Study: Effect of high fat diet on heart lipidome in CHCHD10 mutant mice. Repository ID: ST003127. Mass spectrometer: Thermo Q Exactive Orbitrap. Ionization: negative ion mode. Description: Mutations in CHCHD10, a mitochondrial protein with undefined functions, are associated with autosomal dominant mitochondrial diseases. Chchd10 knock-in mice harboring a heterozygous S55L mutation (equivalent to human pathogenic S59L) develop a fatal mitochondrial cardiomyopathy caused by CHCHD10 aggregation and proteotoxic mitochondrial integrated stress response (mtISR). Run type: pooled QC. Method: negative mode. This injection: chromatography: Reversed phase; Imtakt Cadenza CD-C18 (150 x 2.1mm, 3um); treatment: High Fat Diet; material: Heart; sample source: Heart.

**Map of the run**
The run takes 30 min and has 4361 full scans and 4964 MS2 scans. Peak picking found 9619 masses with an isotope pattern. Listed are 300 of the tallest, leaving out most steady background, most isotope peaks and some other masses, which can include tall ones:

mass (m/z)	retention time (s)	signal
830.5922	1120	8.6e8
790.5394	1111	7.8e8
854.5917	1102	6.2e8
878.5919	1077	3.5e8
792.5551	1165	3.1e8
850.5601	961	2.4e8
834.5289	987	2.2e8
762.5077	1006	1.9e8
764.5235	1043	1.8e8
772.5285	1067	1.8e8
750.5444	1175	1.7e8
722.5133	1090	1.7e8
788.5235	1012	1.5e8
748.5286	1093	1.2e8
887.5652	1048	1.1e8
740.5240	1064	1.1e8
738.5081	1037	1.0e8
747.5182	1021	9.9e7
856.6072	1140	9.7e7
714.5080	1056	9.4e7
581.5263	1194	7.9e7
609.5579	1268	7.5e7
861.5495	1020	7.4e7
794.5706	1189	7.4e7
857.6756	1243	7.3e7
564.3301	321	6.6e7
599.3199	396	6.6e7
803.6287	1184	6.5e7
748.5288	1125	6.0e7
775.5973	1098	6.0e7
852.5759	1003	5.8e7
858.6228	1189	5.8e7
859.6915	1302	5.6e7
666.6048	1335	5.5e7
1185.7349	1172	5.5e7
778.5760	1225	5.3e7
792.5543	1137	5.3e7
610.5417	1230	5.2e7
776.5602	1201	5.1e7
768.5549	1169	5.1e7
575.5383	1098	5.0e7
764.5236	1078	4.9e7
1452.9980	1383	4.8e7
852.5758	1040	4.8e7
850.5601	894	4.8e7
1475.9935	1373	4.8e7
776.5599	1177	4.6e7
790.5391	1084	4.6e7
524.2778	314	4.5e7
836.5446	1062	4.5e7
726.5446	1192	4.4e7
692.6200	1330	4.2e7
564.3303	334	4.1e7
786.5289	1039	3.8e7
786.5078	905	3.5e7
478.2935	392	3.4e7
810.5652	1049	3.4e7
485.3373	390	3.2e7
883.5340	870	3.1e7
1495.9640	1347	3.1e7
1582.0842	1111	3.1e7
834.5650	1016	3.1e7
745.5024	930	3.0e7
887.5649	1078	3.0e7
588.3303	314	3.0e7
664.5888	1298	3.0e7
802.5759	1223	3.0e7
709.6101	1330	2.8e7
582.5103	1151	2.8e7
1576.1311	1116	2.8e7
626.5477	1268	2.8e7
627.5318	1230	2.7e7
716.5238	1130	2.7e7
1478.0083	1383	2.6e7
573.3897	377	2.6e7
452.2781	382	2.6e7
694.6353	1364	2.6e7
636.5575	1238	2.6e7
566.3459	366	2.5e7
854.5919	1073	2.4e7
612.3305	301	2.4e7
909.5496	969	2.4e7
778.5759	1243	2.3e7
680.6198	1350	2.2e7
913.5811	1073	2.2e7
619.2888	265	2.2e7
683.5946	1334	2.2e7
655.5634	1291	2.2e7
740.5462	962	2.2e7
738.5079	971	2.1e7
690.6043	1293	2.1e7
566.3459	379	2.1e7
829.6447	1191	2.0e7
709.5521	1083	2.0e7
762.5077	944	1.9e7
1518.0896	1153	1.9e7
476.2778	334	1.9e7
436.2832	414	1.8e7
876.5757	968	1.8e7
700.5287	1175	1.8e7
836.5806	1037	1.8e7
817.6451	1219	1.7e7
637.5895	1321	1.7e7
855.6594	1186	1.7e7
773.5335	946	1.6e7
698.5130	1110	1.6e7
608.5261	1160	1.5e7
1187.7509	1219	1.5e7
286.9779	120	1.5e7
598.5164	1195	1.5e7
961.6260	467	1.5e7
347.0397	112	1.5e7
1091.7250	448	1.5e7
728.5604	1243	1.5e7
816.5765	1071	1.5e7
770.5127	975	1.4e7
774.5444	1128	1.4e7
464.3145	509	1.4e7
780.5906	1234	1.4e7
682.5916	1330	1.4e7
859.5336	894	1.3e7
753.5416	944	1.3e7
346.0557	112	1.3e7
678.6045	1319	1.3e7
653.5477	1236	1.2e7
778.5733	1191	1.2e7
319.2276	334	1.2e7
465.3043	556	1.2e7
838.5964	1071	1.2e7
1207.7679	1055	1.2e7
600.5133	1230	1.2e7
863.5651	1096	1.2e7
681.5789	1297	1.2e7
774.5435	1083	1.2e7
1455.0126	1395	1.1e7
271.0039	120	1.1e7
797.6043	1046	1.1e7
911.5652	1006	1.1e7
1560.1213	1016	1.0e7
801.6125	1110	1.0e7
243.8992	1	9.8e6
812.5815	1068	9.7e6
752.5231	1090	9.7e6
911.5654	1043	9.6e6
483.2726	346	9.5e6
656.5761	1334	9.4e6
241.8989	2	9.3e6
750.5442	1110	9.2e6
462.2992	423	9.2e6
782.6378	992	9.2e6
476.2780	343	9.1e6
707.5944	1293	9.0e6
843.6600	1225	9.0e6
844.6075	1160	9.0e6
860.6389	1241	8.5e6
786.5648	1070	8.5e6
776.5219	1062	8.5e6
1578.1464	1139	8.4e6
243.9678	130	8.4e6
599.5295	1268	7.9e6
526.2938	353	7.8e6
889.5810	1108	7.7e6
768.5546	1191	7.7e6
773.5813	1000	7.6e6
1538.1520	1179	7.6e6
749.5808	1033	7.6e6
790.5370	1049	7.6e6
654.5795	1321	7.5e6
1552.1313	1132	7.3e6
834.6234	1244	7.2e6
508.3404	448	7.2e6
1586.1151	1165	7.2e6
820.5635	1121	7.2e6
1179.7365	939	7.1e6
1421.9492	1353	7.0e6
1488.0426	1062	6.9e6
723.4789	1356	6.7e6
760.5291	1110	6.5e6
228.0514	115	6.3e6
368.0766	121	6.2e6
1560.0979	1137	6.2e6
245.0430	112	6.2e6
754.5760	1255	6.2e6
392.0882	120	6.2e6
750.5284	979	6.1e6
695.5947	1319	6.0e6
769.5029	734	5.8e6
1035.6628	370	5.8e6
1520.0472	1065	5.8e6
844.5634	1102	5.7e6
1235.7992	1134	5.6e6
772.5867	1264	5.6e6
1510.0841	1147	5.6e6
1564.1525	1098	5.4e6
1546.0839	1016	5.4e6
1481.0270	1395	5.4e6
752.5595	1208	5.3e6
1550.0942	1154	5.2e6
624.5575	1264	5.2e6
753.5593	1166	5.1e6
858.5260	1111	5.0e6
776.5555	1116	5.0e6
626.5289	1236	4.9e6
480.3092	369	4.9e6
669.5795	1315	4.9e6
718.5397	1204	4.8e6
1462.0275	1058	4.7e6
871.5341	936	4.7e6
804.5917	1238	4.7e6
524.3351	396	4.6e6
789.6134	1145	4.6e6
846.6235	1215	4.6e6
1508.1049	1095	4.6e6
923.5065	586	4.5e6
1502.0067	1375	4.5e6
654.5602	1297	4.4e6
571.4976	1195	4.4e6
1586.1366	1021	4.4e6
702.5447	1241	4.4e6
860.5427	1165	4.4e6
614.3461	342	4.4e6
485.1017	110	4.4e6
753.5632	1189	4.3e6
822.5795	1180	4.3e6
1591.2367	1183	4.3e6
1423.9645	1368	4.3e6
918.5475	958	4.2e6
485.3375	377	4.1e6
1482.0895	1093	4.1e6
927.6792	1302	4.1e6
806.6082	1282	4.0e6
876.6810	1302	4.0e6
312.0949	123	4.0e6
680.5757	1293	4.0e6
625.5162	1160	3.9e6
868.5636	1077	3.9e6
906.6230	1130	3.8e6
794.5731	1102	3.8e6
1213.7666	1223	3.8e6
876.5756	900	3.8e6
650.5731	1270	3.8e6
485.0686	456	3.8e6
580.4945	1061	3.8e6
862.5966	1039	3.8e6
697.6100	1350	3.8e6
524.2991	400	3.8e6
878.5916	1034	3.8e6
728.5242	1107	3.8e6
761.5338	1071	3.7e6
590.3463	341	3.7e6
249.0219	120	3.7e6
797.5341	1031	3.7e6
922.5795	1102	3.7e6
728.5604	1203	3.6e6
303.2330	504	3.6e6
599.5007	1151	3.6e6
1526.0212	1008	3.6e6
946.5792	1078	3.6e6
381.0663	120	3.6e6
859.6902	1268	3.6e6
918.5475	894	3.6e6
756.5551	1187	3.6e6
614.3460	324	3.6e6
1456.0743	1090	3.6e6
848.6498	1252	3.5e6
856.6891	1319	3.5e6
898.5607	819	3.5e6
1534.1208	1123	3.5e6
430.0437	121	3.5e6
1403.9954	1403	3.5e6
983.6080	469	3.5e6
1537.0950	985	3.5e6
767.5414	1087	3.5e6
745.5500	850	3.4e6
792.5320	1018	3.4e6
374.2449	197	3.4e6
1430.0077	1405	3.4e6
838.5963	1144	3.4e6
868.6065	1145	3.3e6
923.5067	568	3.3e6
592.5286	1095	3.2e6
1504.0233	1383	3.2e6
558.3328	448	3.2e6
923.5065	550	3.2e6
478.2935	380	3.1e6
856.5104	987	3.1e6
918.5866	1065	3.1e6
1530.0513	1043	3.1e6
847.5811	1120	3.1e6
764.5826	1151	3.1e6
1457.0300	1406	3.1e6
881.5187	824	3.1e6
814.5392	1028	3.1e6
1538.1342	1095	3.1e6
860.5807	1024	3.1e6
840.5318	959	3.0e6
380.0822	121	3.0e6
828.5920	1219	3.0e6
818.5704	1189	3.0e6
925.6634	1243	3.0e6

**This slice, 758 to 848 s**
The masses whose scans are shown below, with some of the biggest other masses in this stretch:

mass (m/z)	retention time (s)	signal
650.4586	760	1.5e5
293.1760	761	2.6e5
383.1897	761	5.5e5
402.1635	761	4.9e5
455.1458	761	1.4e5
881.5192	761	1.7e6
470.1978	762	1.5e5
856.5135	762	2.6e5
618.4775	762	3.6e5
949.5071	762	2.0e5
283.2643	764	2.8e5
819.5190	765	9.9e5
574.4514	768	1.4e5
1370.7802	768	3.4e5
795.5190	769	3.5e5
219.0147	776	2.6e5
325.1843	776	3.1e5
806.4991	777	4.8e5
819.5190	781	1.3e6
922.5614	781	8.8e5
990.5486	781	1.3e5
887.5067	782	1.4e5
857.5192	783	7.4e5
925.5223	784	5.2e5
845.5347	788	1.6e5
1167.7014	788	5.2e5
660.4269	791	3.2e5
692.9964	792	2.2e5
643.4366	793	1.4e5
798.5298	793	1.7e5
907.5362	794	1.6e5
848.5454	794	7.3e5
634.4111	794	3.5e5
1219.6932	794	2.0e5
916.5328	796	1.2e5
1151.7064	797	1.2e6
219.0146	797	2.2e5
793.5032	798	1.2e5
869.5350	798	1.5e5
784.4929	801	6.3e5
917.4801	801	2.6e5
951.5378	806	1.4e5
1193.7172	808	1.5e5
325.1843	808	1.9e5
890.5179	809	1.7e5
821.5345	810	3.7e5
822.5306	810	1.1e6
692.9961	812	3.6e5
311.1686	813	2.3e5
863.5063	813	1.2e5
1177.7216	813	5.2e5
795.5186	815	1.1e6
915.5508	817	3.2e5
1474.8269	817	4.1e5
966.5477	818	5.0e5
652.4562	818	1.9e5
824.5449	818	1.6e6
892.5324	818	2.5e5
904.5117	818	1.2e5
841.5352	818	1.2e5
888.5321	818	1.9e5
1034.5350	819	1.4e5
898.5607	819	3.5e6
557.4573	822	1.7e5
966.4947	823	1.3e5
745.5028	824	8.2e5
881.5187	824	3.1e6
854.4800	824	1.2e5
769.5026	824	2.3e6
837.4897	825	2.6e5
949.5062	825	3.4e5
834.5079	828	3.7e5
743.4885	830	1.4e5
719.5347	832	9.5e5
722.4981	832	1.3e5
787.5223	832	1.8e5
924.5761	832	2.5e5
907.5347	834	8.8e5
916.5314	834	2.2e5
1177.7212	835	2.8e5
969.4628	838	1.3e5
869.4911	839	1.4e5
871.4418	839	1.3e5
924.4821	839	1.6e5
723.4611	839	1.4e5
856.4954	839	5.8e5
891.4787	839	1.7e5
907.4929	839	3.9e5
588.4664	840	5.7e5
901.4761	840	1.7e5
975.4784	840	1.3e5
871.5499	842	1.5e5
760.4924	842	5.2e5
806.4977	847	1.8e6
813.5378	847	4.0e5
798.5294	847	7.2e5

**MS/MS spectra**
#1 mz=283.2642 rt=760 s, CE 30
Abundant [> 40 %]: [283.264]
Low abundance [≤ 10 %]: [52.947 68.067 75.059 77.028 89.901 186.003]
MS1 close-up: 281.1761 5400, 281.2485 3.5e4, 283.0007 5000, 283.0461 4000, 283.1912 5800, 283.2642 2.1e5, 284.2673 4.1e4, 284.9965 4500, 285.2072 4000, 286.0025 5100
Ion formula probably C18H35O2-. Possibly formed in the source.

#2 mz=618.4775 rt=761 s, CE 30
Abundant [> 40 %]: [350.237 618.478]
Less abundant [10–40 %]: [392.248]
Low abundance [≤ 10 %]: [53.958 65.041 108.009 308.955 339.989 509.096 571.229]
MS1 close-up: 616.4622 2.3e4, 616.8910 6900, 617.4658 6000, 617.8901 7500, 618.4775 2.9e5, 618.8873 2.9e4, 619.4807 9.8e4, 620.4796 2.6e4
Tentatively Sulfobacin A, CC(C)CCCCCCCCCCCC(O)CC(=O)NC(CS(=O)(=O)O)C(O)CCCCCCCCCCCC(C)C or a related isomer (C34H69NO6S, [M-H]-). (p = 0.59).
Annotated peaks:
- 618.478 C34H68NO6S- (precursor)
- 392.248 C19H38NO5S-
- 350.237 C17H36NO4S-

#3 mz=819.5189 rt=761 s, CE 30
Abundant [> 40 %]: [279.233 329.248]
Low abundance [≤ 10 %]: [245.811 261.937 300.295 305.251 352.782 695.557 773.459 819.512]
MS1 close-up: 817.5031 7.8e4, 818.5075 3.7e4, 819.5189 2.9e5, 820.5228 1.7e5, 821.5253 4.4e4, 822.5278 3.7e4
Likely formula C46H77O10P ([M-H]-, ion C46H76O10P-). (p = 0.96).
Annotated peaks:
- 819.512 C46H76O10P- (precursor)
- 329.248 C22H33O2-
- 279.233 C18H31O2-

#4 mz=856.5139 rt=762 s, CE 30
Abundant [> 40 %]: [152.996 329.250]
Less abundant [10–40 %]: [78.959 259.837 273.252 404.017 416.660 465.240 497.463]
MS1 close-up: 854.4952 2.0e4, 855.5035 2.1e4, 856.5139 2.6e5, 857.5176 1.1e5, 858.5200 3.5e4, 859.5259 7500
Ion formula probably C48H75NO10P-.

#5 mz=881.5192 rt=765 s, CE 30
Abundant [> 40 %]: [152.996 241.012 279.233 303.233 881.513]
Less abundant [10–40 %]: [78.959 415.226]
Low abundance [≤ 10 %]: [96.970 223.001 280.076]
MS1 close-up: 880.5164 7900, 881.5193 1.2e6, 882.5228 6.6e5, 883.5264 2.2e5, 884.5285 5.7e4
The fragments point to phosphatidylinositol: PI 18:2_20:4, C47H79O13P, [M-H]-.
Annotated peaks:
- 881.513 C47H78O13P- (precursor)
- 415.226 C21H36O6P-
- 303.233 C20H31O2-
- 279.233 C18H31O2-
- 241.012 C6H10O8P-
- 223.001 C6H8O7P-
- 152.996 C3H6O5P-
- 96.970 H2O4P-
- 78.959 O3P-

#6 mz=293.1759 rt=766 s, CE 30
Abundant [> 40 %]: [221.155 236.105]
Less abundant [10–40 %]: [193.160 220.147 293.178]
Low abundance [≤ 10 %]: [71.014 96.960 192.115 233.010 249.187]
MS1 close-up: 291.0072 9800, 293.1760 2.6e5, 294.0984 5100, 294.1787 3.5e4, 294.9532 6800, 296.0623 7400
[M-H]- of C17H26O4; probably CC(C)(C)C1=CC(O)(CCC(=O)O)C=C(C(C)(C)C)C1=O or a near isomer. (p = 0.82).
Annotated peaks:
- 293.178 C17H25O4- (precursor)
- 249.187 C16H25O2- (CO2 lost)
- 236.105 C13H16O4-•
- 221.155 C14H21O2- (C3H4O2 lost)
- 220.147 C14H20O2-•
- 193.160 C13H21O- (C4H4O3 lost)
Structure candidates for C17H26O4 [M-H]-, most likely first:
- 44% CC(C)(C)C1=CC(O)(CCC(=O)O)C=C(C(C)(C)C)C1=O
- 56% none of these

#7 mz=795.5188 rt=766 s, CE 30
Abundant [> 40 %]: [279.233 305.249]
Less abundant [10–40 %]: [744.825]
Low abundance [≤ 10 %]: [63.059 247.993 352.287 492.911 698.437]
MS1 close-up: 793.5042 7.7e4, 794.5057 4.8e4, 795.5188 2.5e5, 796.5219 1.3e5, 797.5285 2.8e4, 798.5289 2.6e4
Likely formula C44H77O10P ([M-H]-, ion C44H76O10P-). (p = 0.93). Class: Glycerophospholipids.
Annotated peaks:
- 305.249 C20H33O2-
- 279.233 C18H31O2-

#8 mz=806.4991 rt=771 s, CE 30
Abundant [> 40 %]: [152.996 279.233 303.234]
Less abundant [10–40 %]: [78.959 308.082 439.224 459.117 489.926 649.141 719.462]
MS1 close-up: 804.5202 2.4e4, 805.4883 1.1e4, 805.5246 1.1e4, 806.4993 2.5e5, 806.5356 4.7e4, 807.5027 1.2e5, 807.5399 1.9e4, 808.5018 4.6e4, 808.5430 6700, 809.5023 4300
PS 18:2_20:4, C44H74NO10P, [M-H]-; phosphatidylserine by its class-specific fragments.
Annotated peaks:
- 439.224 C23H36O6P-
- 308.082 C15H17O5P-•
- 303.234 C20H31O2-
- 279.233 C18H31O2-
- 152.996 C3H6O5P-
- 78.959 O3P-

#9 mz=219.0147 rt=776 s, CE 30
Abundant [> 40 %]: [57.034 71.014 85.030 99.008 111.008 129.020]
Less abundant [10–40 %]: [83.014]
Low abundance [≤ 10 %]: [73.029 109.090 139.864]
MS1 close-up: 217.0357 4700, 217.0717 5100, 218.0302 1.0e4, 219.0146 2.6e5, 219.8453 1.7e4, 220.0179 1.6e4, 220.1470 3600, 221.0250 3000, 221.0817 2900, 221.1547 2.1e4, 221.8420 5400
The ion is C7H7O8-. (p = 0.99).
Annotated peaks:
- 129.020 C5H5O4- (C2H2O4 lost)
- 111.008 C5H3O3- (C2H4O5 lost)
- 99.008 C4H3O3- (C3H4O5 lost)
- 85.030 C4H5O2- (C3H2O6 lost)
- 83.014 C4H3O2- (C3H4O6 lost)
- 73.029 C3H5O2- (C4H2O6 lost)
- 71.014 C3H3O2- (C4H4O6 lost)
- 57.034 C3H5O- (C4H2O7 lost)

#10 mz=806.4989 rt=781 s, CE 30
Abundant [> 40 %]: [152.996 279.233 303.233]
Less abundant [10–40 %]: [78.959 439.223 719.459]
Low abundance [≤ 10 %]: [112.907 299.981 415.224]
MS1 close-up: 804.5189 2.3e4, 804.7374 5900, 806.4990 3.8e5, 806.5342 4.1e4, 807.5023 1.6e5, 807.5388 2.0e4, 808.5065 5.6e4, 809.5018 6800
Likely formula C44H74NO10P ([M-H]-, ion C44H73NO10P-). (p = 0.99).
Annotated peaks:
- 303.233 C20H31O2-
- 279.233 C18H31O2-
- 152.996 C3H6O5P-
- 78.959 O3P-

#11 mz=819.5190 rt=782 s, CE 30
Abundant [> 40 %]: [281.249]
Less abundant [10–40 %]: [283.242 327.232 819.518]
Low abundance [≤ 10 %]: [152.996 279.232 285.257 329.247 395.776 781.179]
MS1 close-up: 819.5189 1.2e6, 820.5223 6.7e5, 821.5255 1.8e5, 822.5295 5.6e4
Level 3: PG 18:1_22:6 | C46H77O10P | [M-H]-.
Annotated peaks:
- 819.518 C46H76O10P- (precursor)
- 327.232 C22H31O2-
- 283.242 C21H31-
- 281.249 C18H33O2-
- 279.232 C18H31O2-
- 152.996 C3H6O5P-

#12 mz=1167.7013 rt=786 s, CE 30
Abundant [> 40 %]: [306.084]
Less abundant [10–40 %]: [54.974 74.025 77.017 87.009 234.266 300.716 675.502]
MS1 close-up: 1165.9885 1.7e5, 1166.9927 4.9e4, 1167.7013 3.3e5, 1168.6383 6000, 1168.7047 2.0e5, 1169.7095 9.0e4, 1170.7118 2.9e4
Formula: undetermined. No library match.

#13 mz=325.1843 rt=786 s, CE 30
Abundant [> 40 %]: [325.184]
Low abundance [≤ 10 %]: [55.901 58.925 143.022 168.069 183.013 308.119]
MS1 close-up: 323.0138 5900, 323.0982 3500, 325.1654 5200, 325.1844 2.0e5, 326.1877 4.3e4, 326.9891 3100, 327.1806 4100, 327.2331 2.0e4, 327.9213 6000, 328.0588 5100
Ion formula probably C18H29O3S-. (p = 0.66).
Annotated peaks:
- 325.184 C18H29O3S- (precursor)
- 183.013 C8H7O3S- (C10H22 lost)
Structure candidates for C18H30O3S [M-H]-, most likely first:
- 28% 2-dodecylbenzenesulfonic acid, CCCCCCCCCCCCc1ccccc1S(=O)(=O)O
- 5% Dodecylbenzenesulfonic acid, CCCCCCCCCCCCc1ccc(S(=O)(=O)O)cc1
- 5% 4-dodecan-3-ylbenzenesulfonic acid, CCCCCCCCCC(CC)c1ccc(S(=O)(=O)O)cc1
- 62% none of these

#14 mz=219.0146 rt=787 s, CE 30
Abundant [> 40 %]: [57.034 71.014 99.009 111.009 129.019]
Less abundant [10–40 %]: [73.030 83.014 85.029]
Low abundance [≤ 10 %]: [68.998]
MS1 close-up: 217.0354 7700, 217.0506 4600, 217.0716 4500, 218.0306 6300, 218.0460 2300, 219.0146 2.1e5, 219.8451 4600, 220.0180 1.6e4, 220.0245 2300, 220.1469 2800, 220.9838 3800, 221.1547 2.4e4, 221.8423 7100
The ion is C7H7O8-. (p = 0.99).
Annotated peaks:
- 129.019 C5H5O4- (C2H2O4 lost)
- 111.009 C5H3O3- (C2H4O5 lost)
- 99.009 C4H3O3- (C3H4O5 lost)
- 85.029 C4H5O2- (C3H2O6 lost)
- 83.014 C4H3O2- (C3H4O6 lost)
- 73.030 C3H5O2- (C4H2O6 lost)
- 71.014 C3H3O2- (C4H4O6 lost)
- 68.998 C3HO2- (C4H6O6 lost)
- 57.034 C3H5O- (C4H2O7 lost)

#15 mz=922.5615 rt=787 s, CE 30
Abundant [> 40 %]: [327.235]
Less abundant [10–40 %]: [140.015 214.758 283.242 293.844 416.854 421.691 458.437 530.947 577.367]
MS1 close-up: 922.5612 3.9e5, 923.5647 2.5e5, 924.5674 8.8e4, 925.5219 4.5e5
Ion formula probably C53H81NO10P-.

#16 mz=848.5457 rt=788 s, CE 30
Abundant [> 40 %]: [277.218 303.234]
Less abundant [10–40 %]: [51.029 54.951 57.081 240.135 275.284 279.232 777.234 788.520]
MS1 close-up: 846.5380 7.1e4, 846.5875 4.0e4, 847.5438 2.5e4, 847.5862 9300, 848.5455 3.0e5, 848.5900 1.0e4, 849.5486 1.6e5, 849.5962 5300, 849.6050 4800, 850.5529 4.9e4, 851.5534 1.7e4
[M+HCOO]- of PC 18:3_20:4, C46H78NO8P (rule-based lipid annotation).
Annotated peaks:
- 303.234 C20H31O2-
- 277.218 C18H29O2-

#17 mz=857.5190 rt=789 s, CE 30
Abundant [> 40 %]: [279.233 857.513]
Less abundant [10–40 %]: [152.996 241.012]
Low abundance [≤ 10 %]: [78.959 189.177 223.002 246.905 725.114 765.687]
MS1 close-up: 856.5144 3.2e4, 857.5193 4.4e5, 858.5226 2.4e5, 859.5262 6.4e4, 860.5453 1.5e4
The fragments point to phosphatidylinositol: PI 18:2_18:2, C45H79O13P, [M-H]-.
Annotated peaks:
- 857.513 C45H78O13P- (precursor)
- 279.233 C18H31O2-
- 241.012 C6H10O8P-
- 223.002 C6H8O7P-
- 152.996 C3H6O5P-
- 78.959 O3P-

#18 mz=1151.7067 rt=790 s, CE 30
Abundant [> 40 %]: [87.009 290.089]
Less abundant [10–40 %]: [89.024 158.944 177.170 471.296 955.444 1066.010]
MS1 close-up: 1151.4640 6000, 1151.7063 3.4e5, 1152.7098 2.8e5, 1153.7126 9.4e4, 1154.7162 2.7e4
Tentatively GM3 d18:1/16:0, CCCCCCCCCCCCCC=CC(O)C(COC1OC(CO)C(OC2OC(CO)C(O)C(OC3(C(=O)O)CC(O)C(NC(C)=O)C(C(O)C(O)CO)O3)C2O)C(O)C1O)NC(=O)CCCCCCCCCCCCCCC or a related isomer (C57H104N2O21, [M-H]-). (p = 0.51).
Annotated peaks:
- 471.296 C25H43O8-
- 290.089 C11H16NO8-
- 89.024 C3H5O3-
- 87.009 C3H3O3-
Structure candidates for C57H104N2O21 [M-H]-, most likely first:
- 38% GM3 d18:1/16:0, CCCCCCCCCCCCCC=CC(O)C(COC1OC(CO)C(OC2OC(CO)C(O)C(OC3(C(=O)O)CC(O)C(NC(C)=O)C(C(O)C(O)CO)O3)C2O)C(O)C1O)NC(=O)CCCCCCCCCCCCCCC
- 11% GM3 d20:1/14:0, CCCCCCCCCCCCCCCC=CC(O)C(COC1OC(CO)C(OC2OC(CO)C(O)C(OC3(C(=O)O)CC(O)C(NC(C)=O)C(C(O)C(O)CO)O3)C2O)C(O)C1O)NC(=O)CCCCCCCCCCCCC
- 9% GM3 d18:0/16:1, CCCCCCC=CCCCCCCCC(=O)NC(COC1OC(CO)C(OC2OC(CO)C(O)C(OC3(C(=O)O)CC(O)C(NC(C)=O)C(C(O)C(O)CO)O3)C2O)C(O)C1O)C(O)CCCCCCCCCCCCCCC
- 8% GM3 d20:0/14:1, CCCCC=CCCCCCCCC(=O)NC(COC1OC(CO)C(OC2OC(CO)C(O)C(OC3(C(=O)O)CC(O)C(NC(C)=O)C(C(O)C(O)CO)O3)C2O)C(O)C1O)C(O)CCCCCCCCCCCCCCCCC
- 34% none of these

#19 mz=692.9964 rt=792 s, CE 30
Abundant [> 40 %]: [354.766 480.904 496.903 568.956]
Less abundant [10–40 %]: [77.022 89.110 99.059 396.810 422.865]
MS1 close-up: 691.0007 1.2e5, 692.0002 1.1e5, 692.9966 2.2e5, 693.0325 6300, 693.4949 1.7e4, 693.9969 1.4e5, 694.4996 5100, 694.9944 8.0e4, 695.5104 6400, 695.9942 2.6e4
Likely inorganic or metal-containing ion. (p = 0.80)

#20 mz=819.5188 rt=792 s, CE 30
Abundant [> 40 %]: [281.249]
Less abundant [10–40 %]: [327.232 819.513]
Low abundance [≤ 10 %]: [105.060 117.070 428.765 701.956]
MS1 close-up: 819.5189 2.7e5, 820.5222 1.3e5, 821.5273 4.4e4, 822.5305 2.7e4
Ion formula probably C46H76O10P-.
Annotated peaks:
- 819.513 C46H76O10P- (precursor)
- 327.232 C22H31O2-
- 281.249 C18H33O2-

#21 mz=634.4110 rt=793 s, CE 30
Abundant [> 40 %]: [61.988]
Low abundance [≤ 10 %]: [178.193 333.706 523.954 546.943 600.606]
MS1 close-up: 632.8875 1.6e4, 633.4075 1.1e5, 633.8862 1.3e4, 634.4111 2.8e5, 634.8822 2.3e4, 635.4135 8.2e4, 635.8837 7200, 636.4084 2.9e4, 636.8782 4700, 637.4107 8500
Tentative formulas, best first: C39H56NO6-, score 0.56. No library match.

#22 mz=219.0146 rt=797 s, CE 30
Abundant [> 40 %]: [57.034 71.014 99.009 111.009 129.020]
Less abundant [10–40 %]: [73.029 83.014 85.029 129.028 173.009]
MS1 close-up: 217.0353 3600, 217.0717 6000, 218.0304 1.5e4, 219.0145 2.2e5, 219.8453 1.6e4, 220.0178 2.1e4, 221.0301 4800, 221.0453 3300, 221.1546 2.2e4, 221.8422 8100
The ion is C7H7O8-. (p = 0.99).
Annotated peaks:
- 173.009 C6H5O6- (CH2O2 lost)
- 129.020 C5H5O4- (C2H2O4 lost)
- 111.009 C5H3O3- (C2H4O5 lost)
- 99.009 C4H3O3- (C3H4O5 lost)
- 85.029 C4H5O2- (C3H2O6 lost)
- 83.014 C4H3O2- (C3H4O6 lost)
- 73.029 C3H5O2- (C4H2O6 lost)
- 71.014 C3H3O2- (C4H4O6 lost)
- 57.034 C3H5O- (C4H2O7 lost)

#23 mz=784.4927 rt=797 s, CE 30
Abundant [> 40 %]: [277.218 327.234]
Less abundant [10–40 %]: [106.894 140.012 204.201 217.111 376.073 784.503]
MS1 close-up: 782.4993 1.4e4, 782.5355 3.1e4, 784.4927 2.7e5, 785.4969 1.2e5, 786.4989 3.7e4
phosphatidylethanolamine; PE 18:3_22:6; C45H72NO8P; [M-H]-.
Annotated peaks:
- 376.073 C21H15NO4P-
- 327.234 C22H31O2-
- 277.218 C18H29O2-
- 217.111 C13H15NO2-•
- 140.012 C2H7NO4P-

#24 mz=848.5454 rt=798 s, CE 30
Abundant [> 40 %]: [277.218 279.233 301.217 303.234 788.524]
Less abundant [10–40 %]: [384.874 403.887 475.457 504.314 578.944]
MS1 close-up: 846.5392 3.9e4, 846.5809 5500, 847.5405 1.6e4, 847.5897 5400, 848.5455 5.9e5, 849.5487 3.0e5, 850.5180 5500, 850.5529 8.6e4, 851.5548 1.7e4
PC 38:7, C46H78NO8P, [M+HCOO]-; phosphatidylcholine by its class-specific fragments.
Annotated peaks:
- 788.524 C45H75NO8P- (C2H4O2 lost)
- 303.234 C20H31O2-
- 301.217 C20H29O2-
- 279.233 C18H31O2-
- 277.218 C18H29O2-

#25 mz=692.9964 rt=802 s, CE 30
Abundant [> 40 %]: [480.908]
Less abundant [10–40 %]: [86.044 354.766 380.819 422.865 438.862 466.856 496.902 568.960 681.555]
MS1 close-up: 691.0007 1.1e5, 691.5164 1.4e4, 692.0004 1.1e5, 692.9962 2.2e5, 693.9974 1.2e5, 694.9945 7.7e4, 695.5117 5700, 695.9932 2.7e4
Likely inorganic or metal-containing ion. (p = 0.80)

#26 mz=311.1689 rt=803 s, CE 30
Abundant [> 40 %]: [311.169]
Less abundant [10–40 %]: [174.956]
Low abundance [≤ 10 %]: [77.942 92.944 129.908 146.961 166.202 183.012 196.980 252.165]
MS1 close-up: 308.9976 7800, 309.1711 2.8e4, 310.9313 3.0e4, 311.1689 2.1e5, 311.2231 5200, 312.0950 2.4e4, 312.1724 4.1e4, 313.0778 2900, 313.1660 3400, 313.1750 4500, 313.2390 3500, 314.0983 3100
Ion formula probably C17H27O3S-. This scan alone may not settle the call.

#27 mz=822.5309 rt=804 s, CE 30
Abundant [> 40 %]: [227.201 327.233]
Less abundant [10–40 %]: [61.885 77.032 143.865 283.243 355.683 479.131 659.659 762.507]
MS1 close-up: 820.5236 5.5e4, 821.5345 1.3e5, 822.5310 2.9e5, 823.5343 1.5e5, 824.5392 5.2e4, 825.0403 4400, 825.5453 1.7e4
PC 14:0_22:6, C44H76NO8P, [M+HCOO]-; phosphatidylcholine by its class-specific fragments.
Annotated peaks:
- 762.507 C43H73NO8P- (C2H4O2 lost)
- 327.233 C22H31O2-
- 283.243 C21H31-
- 227.201 C14H27O2-

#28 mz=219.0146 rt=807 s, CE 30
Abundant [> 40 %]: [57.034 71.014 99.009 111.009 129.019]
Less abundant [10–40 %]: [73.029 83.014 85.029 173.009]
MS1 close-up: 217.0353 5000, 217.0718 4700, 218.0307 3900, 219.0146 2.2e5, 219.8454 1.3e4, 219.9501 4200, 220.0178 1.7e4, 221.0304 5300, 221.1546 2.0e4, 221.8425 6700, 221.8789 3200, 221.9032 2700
The ion is C7H7O8-. (p = 0.99).
Annotated peaks:
- 173.009 C6H5O6- (CH2O2 lost)
- 129.019 C5H5O4- (C2H2O4 lost)
- 111.009 C5H3O3- (C2H4O5 lost)
- 99.009 C4H3O3- (C3H4O5 lost)
- 85.029 C4H5O2- (C3H2O6 lost)
- 83.014 C4H3O2- (C3H4O6 lost)
- 73.029 C3H5O2- (C4H2O6 lost)
- 71.014 C3H3O2- (C4H4O6 lost)
- 57.034 C3H5O- (C4H2O7 lost)

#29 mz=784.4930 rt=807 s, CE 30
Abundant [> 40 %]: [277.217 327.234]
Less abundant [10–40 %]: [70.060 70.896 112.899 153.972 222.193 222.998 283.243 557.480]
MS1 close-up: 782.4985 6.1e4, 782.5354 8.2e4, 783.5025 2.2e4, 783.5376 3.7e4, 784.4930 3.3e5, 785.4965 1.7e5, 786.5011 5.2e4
Likely formula C45H72NO8P ([M-H]-, ion C45H71NO8P-). (p = 0.96).
Annotated peaks:
- 283.243 C21H31-
- 277.217 C18H29O2-

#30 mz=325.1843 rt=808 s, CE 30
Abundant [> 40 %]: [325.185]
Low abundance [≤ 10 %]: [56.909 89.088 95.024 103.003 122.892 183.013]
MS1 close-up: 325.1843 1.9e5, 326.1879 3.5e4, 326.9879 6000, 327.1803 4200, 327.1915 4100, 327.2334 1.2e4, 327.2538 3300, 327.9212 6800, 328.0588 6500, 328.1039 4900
Ion formula probably C18H29O3S-. (p = 0.50).
Annotated peaks:
- 325.185 C18H29O3S- (precursor)
- 183.013 C8H7O3S- (C10H22 lost)
Structure candidates for C18H30O3S [M-H]-, most likely first:
- 11% 4-dodecan-3-ylbenzenesulfonic acid, CCCCCCCCCC(CC)c1ccc(S(=O)(=O)O)cc1
- 4% Dodecylbenzenesulfonic acid, CCCCCCCCCCCCc1ccc(S(=O)(=O)O)cc1
- 4% 2-dodecylbenzenesulfonic acid, CCCCCCCCCCCCc1ccccc1S(=O)(=O)O
- 81% none of these

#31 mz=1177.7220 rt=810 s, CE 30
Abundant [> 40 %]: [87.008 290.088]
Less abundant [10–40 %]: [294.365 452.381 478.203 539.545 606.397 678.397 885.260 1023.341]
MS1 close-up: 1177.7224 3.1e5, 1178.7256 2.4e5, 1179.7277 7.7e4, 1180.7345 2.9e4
Tentatively GM3 d18:1/18:1, CCCCCCC=CCCCCCCCCCC(=O)NC(COC1OC(CO)C(OC2OC(CO)C(O)C(OC3(C(=O)O)CC(O)C(NC(C)=O)C(C(O)C(O)CO)O3)C2O)C(O)C1O)C(O)C=CCCCCCCCCCCCCC or a related isomer (C59H106N2O21, [M-H]-). (p = 0.51).
Annotated peaks:
- 678.397 C37H58O11-•
- 478.203 C31H28NO4-
- 290.088 C11H16NO8-
- 87.008 C3H3O3-
Structure candidates for C59H106N2O21 [M-H]-, most likely first:
- 33% GM3 d18:1/18:1, CCCCCCC=CCCCCCCCCCC(=O)NC(COC1OC(CO)C(OC2OC(CO)C(O)C(OC3(C(=O)O)CC(O)C(NC(C)=O)C(C(O)C(O)CO)O3)C2O)C(O)C1O)C(O)C=CCCCCCCCCCCCCC
- 6% GM3 d20:0/16:2, CCCC=CCC=CCCCCCCCC(=O)NC(COC1OC(CO)C(OC2OC(CO)C(O)C(OC3(C(=O)O)CC(O)C(NC(C)=O)C(C(O)C(O)CO)O3)C2O)C(O)C1O)C(O)CCCCCCCCCCCCCCCCC
- 6% GM3 d20:1/16:1, CCCCCCC=CCCCCCCCC(=O)NC(COC1OC(CO)C(OC2OC(CO)C(O)C(OC3(C(=O)O)CC(O)C(NC(C)=O)C(C(O)C(O)CO)O3)C2O)C(O)C1O)C(O)C=CCCCCCCCCCCCCCCC
- 6% GM3 d18:0/18:2, CCCCCC=CCC=CCCCCCCCC(=O)NC(COC1OC(CO)C(OC2OC(CO)C(O)C(OC3(C(=O)O)CC(O)C(NC(C)=O)C(C(O)C(O)CO)O3)C2O)C(O)C1O)C(O)CCCCCCCCCCCCCCC
- 49% none of these

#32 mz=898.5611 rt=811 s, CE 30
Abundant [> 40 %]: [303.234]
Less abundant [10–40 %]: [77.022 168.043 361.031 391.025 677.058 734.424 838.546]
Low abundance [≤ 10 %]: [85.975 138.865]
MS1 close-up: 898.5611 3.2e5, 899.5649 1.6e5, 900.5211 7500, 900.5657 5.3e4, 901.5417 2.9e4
Likely the lipid PC 42:10 (C50H80NO8P, [M+HCOO]-). (p = 0.72).
Annotated peaks:
- 303.234 C20H31O2-
- 168.043 C4H11NO4P-

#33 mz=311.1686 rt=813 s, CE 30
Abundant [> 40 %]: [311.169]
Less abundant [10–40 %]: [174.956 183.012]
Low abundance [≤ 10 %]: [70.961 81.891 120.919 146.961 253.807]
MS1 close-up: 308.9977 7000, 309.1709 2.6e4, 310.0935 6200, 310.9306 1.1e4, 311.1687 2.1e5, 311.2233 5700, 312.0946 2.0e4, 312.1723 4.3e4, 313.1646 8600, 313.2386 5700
Ion formula probably C17H27O3S-. This scan alone may not settle the call.

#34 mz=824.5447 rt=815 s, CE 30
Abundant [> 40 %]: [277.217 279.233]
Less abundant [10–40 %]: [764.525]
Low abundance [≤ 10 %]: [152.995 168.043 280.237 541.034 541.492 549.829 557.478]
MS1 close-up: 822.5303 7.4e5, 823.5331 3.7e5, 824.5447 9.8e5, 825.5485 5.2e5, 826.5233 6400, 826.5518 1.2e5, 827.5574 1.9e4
Level 3: PC 18:2_18:3 | C44H78NO8P | [M+HCOO]-.
Annotated peaks:
- 764.525 C43H75NO8P- (C2H4O2 lost)
- 279.233 C18H31O2-
- 277.217 C18H29O2-

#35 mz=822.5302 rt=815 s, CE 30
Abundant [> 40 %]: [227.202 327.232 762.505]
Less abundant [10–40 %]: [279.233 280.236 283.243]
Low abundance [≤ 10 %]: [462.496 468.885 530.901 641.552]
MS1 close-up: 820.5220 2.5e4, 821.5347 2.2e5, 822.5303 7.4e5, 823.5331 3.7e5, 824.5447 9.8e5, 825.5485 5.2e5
PC 14:0_22:6, C44H76NO8P, [M+HCOO]-; phosphatidylcholine by its class-specific fragments.
Annotated peaks:
- 641.552 C42H73O4- (C3H4NO6P lost)
- 327.232 C22H31O2-
- 283.243 C21H31-
- 279.233 C18H31O2-
- 227.202 C14H27O2-

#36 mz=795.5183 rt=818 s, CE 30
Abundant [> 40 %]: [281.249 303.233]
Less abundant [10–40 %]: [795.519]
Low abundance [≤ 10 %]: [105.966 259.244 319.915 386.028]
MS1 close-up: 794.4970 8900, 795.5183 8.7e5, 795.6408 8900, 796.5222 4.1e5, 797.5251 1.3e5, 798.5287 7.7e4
Ion formula probably C44H76O10P-.
Annotated peaks:
- 795.519 C44H76O10P- (precursor)
- 303.233 C20H31O2-
- 281.249 C18H33O2-
- 259.244 C19H31-

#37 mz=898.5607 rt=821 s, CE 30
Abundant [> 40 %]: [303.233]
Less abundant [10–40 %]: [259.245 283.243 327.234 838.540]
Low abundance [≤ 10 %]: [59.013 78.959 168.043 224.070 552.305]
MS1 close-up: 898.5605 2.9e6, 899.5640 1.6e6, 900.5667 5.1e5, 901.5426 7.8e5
The fragments point to phosphatidylcholine: PC 20:4_22:6, C50H80NO8P, [M+HCOO]-.
Annotated peaks:
- 838.540 C49H77NO8P- (C2H4O2 lost)
- 327.234 C22H31O2-
- 303.233 C20H31O2-
- 283.243 C21H31-
- 224.070 C7H15NO5P-

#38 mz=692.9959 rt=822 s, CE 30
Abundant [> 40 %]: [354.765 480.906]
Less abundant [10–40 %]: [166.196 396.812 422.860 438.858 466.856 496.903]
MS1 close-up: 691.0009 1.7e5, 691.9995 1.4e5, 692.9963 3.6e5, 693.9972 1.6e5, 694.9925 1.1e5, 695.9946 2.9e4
Likely inorganic or metal-containing ion. (p = 0.80)

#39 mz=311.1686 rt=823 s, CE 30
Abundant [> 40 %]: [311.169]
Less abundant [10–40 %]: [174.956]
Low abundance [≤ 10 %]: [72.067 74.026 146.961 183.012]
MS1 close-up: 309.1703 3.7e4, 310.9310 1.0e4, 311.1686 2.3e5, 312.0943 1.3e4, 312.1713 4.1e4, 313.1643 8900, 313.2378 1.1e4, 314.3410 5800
The ion is C17H27O3S-. This scan alone may not settle the call.

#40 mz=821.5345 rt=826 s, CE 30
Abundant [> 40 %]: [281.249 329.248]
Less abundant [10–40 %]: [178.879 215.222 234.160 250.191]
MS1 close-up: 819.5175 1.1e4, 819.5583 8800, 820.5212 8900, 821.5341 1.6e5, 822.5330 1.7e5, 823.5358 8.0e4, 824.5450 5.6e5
Likely formula C46H79O10P ([M-H]-, ion C46H78O10P-). (p = 0.93).
Annotated peaks:
- 329.248 C22H33O2-
- 281.249 C18H33O2-

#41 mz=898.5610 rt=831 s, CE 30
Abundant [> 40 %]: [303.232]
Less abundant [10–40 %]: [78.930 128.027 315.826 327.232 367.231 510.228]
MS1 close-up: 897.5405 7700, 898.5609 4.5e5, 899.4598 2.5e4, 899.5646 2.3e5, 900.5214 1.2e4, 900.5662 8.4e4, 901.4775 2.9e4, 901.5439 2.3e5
Likely the lipid PC 42:10 (C50H80NO8P, [M+HCOO]-). (p = 0.81).
Annotated peaks:
- 510.228 C25H37NO8P-
- 367.231 C27H29N-•
- 303.232 C20H31O2-

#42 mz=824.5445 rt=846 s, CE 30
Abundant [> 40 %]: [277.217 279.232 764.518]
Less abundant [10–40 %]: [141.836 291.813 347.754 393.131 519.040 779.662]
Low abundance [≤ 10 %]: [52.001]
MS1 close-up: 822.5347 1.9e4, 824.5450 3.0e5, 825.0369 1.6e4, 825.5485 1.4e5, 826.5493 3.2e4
Likely formula C44H78NO8P ([M+HCOO]-, ion C45H79NO10P-). This scan alone may not settle the call. (p = 0.88).
Annotated peaks:
- 393.131 C16H26O9P-
- 279.232 C18H31O2-
- 277.217 C18H29O2-

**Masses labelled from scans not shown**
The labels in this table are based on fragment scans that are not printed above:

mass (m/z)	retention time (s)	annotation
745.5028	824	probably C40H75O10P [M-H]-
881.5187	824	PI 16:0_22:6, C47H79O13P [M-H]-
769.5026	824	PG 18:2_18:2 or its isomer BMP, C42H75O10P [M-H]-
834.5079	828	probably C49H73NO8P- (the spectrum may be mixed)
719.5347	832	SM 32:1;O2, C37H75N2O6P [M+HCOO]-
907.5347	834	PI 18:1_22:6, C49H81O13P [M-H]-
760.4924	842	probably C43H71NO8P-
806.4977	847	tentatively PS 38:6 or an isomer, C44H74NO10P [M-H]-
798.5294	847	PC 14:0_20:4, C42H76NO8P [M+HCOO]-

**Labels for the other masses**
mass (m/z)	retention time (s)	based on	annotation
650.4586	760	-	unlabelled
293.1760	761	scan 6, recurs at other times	likely CC(C)(C)C1=CC(O)(CCC(=O)O)C=C(C(C)(C)C)C1=O or an isomer, C17H26O4 [M-H]-, usually a lab contaminant (perhaps background, or a peak's tail)
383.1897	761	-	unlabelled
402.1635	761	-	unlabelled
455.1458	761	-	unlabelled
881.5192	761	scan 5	PI 18:2_20:4, C47H79O13P [M-H]-
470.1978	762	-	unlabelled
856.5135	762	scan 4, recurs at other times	tentatively C48H75NO10P- (perhaps background, or a peak's tail)
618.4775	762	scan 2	tentatively Sulfobacin A or an isomer, C34H69NO6S [M-H]-
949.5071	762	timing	probably [M-H+HCOONa]- of the molecule that gives 881.5192 (PI 18:2_20:4)
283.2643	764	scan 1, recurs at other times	tentatively C18H35O2- (perhaps background, or a peak's tail)
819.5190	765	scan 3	probably C46H77O10P [M-H]-
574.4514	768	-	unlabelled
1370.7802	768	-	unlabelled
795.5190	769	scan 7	probably C44H77O10P [M-H]-
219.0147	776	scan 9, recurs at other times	C7H7O8- (perhaps background, or a peak's tail)
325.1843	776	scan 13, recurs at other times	tentatively C18H29O3S- (perhaps background, or a peak's tail)
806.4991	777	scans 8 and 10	PS 18:2_20:4, C44H74NO10P [M-H]-
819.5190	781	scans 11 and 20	PG 18:1_22:6 or its isomer BMP, C46H77O10P [M-H]-
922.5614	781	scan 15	tentatively C53H81NO10P-
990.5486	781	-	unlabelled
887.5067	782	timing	probably [M-H+HCOONa]- of the molecule that gives 819.5190 (PG 18:1_22:6 or its isomer BMP)
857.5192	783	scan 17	PI 18:2_18:2, C45H79O13P [M-H]-
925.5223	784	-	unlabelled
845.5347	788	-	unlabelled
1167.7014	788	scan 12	unlabelled
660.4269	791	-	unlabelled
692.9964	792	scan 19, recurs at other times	probably an inorganic or metal-containing ion (perhaps background, or a peak's tail)
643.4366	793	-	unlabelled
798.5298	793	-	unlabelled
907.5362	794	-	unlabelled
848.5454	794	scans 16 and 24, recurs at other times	PC 18:3_20:4, C46H78NO8P [M+HCOO]- (perhaps background, or a peak's tail)
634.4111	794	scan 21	unlabelled
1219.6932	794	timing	probably [M-H+HCOONa]- of the molecule that gives 1151.7064 (tentatively GM3 d18:1/16:0 or an isomer)
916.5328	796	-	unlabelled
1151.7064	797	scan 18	tentatively GM3 d18:1/16:0 or an isomer, C57H104N2O21 [M-H]-
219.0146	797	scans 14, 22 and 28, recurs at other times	C7H7O8- (perhaps background, or a peak's tail)
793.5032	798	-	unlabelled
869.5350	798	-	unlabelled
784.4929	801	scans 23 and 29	PE 18:3_22:6, C45H72NO8P [M-H]-
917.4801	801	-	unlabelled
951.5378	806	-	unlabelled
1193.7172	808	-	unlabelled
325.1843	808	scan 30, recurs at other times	tentatively C18H29O3S- (perhaps background, or a peak's tail)
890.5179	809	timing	probably [M+HCOO+HCOONa]- of the molecule that gives 822.5306 (PC 14:0_22:6)
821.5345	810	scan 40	probably C46H79O10P [M-H]-
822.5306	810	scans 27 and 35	PC 14:0_22:6, C44H76NO8P [M+HCOO]-
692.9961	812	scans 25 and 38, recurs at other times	probably an inorganic or metal-containing ion (perhaps background, or a peak's tail)
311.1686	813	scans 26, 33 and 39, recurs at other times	tentatively C17H27O3S- (perhaps background, or a peak's tail)
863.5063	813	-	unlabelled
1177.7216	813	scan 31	tentatively GM3 d18:1/18:1 or an isomer, C59H106N2O21 [M-H]-
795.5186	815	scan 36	tentatively C44H76O10P-
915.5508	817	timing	probably [M+NO3]- of the molecule that gives 898.5607 (likely PC 42:10)
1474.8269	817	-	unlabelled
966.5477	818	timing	probably [M+HCOO+HCOONa]- of the molecule that gives 898.5607 (likely PC 42:10)
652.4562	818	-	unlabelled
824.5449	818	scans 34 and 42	PC 18:2_18:3, C44H78NO8P [M+HCOO]-
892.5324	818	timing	probably [M+HCOO+HCOONa]- of the molecule that gives 824.5449 (PC 18:2_18:3)
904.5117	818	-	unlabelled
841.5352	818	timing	probably [M+NO3]- of the molecule that gives 824.5449 (PC 18:2_18:3)
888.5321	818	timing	probably [M+Cl]- of the molecule that gives 898.5607 (likely PC 42:10)
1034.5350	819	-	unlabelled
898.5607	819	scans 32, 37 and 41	likely PC 42:10, C50H80NO8P [M+HCOO]-
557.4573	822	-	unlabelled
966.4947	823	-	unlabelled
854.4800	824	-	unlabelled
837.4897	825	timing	probably [M-H+HCOONa]- of the molecule that gives 769.5026 (PG 18:2_18:2 or its isomer BMP)
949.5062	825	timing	probably [M-H+HCOONa]- of the molecule that gives 881.5187 (PI 16:0_22:6)
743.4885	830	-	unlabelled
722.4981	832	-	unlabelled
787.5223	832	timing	probably [M+HCOO+HCOONa]- of the molecule that gives 719.5347 (SM 32:1;O2)
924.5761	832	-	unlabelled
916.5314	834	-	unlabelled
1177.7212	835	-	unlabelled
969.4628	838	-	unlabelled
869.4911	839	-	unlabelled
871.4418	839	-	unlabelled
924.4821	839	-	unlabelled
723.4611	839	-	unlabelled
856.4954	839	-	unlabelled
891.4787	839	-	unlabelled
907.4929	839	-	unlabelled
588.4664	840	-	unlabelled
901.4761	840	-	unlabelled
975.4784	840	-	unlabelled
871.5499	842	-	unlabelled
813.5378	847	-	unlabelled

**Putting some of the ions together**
- At 761 s, 2 masses probably come from one molecule, PI 18:2_20:4 (C47H79O13P): 881.5192 [M-H]- and 949.5071 [M-H+HCOONa]-.
- At 781 s, 2 masses probably come from one molecule, PG 18:1_22:6 or its isomer BMP (C46H77O10P): 819.5190 [M-H]- and 887.5067 [M-H+HCOONa]-.
- At 797 s, 2 masses probably come from one molecule, tentatively GM3 d18:1/16:0 or an isomer (C57H104N2O21): 1151.7064 [M-H]- and 1219.6932 [M-H+HCOONa]-.
- At 810 s, 2 masses probably come from one molecule, PC 14:0_22:6 (C44H76NO8P): 822.5306 [M+HCOO]- and 890.5179 [M+HCOO+HCOONa]-.
- At 818 s, 3 masses probably come from one molecule, PC 18:2_18:3 (C44H78NO8P): 824.5449 [M+HCOO]-, 841.5352 [M+NO3]- and 892.5324 [M+HCOO+HCOONa]-.
- At 819 s, 4 masses probably come from one molecule, likely PC 42:10 (C50H80NO8P): 898.5607 [M+HCOO]-, 888.5321 [M+Cl]-, 915.5508 [M+NO3]- and 966.5477 [M+HCOO+HCOONa]-.
- At 824 s, 2 masses probably come from one molecule, PI 16:0_22:6 (C47H79O13P): 881.5187 [M-H]- and 949.5062 [M-H+HCOONa]-.
- At 824 s, 2 masses probably come from one molecule, PG 18:2_18:2 or its isomer BMP (C42H75O10P): 769.5026 [M-H]- and 837.4897 [M-H+HCOONa]-.
- At 832 s, 2 masses probably come from one molecule, SM 32:1;O2 (C37H75N2O6P): 719.5347 [M+HCOO]- and 787.5223 [M+HCOO+HCOONa]-.